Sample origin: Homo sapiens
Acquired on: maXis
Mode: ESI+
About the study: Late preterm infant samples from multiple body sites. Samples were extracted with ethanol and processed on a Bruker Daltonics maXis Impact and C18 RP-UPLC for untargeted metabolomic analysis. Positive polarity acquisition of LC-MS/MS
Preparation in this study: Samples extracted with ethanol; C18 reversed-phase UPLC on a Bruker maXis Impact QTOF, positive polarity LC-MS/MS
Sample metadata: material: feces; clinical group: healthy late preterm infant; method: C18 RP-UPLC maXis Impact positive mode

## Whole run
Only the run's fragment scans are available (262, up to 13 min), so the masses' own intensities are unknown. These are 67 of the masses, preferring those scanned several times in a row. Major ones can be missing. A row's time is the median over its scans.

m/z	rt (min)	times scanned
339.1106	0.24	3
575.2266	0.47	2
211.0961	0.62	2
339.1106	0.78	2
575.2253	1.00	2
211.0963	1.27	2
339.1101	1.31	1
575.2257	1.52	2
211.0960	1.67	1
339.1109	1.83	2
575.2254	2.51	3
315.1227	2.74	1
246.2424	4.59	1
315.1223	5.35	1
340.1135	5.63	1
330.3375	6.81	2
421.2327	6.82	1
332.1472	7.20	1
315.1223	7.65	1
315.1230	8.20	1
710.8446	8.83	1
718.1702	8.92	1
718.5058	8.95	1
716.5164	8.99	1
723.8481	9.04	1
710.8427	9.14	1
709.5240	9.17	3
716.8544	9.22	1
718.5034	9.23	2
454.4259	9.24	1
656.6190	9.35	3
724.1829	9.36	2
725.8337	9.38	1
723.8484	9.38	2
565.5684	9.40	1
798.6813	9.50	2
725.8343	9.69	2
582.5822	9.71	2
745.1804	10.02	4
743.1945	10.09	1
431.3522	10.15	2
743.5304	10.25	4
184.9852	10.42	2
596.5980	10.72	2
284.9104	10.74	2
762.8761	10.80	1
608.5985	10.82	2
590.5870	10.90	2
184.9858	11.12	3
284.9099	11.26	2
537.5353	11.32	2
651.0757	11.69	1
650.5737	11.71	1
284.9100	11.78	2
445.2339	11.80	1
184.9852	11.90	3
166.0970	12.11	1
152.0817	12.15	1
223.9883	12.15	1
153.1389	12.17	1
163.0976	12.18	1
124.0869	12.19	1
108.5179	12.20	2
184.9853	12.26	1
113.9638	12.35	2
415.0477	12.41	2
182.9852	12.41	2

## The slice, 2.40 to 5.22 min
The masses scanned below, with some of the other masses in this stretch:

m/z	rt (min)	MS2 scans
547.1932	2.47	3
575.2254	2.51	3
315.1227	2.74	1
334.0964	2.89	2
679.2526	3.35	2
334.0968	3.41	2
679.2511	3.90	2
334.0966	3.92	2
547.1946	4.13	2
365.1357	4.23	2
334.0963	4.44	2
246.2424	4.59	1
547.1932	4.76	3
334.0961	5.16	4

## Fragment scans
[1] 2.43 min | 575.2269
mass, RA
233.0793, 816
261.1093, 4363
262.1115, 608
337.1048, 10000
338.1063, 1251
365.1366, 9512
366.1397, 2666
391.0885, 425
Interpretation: Likely formula C31H36O9 ([M+Na]+, ion C31H36NaO9+).
Annotated peaks: 261.1093 C13H18NaO4+

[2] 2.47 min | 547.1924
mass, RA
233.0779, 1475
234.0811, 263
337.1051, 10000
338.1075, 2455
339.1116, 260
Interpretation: Tentative formulas, best first: C26H31N2O11+, score 0.11.

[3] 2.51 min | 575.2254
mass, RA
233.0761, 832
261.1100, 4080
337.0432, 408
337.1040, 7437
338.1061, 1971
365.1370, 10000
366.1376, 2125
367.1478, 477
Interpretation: Likely formula C31H36O9 ([M+Na]+, ion C31H36NaO9+).
Annotated peaks: 233.0761 C11H14NaO4+

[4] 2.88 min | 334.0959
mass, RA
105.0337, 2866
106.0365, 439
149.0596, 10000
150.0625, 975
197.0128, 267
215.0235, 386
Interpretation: Tentative formulas, best first: C15H17N3O4P+, score 0.11.

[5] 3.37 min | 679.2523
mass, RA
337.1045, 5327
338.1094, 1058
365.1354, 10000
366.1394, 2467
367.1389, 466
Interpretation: Best ion formula, uncertain: C38H40NaO10+. Another ion of the same compound would help confirm this.

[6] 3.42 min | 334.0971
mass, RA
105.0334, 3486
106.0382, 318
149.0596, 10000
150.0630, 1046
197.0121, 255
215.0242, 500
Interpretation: No annotation.

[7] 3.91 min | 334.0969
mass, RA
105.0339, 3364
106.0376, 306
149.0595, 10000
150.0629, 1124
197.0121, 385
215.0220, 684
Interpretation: No confident match or formula.

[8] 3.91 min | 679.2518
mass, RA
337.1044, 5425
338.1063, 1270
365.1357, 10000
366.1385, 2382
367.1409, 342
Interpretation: Tentative formulas, best first: C40H39O10+, score 0.15.

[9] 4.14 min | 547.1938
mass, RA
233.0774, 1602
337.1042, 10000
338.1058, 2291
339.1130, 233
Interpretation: Tentative formulas, best first: C26H31N2O11+, score 0.13.

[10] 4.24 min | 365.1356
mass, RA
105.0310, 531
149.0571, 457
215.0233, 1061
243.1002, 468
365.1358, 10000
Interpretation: Best ion formula, uncertain: C20H22NaO5+. This scan alone may not settle the call.
Annotated peaks: 105.0310 C5H6NaO+; 149.0571 C7H10NaO2+; 365.1358 C20H22NaO5+ precursor

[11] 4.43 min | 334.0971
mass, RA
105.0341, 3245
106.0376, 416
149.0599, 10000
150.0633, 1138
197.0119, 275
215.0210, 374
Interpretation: Unknown.

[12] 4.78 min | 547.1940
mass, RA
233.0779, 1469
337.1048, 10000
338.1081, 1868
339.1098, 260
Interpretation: Tentative formulas, best first: C26H31N2O11+, score 0.10.

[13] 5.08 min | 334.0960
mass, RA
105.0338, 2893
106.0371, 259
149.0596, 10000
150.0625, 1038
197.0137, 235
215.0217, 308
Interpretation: Tentative formulas, best first: C15H17N3O4P+, score 0.10.

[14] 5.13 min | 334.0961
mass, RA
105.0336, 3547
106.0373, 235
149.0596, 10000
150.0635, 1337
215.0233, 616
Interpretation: Not annotated.

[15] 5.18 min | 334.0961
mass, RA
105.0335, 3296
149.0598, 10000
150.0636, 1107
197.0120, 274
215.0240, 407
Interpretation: No annotation.

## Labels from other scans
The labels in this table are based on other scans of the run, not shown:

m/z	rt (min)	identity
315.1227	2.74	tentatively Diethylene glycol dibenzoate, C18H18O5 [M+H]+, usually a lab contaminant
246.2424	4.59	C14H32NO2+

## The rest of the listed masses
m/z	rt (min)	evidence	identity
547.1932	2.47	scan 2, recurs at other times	no label (perhaps background, or a peak's tail)
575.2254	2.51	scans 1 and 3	probably C31H36O9 [M+Na]+
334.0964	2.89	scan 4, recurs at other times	no label (perhaps background, or a peak's tail)
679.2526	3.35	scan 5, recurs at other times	tentatively C38H40NaO10+ (perhaps background, or a peak's tail)
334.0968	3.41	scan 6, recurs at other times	no label (perhaps background, or a peak's tail)
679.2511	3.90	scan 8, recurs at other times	no label (perhaps background, or a peak's tail)
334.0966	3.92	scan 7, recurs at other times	no label (perhaps background, or a peak's tail)
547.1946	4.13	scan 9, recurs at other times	no label (perhaps background, or a peak's tail)
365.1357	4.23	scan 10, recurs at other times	tentatively C20H22NaO5+ (perhaps background, or a peak's tail)
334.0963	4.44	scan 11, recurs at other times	no label (perhaps background, or a peak's tail)
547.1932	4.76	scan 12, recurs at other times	no label (perhaps background, or a peak's tail)
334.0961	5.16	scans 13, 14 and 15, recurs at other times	no label (perhaps background, or a peak's tail)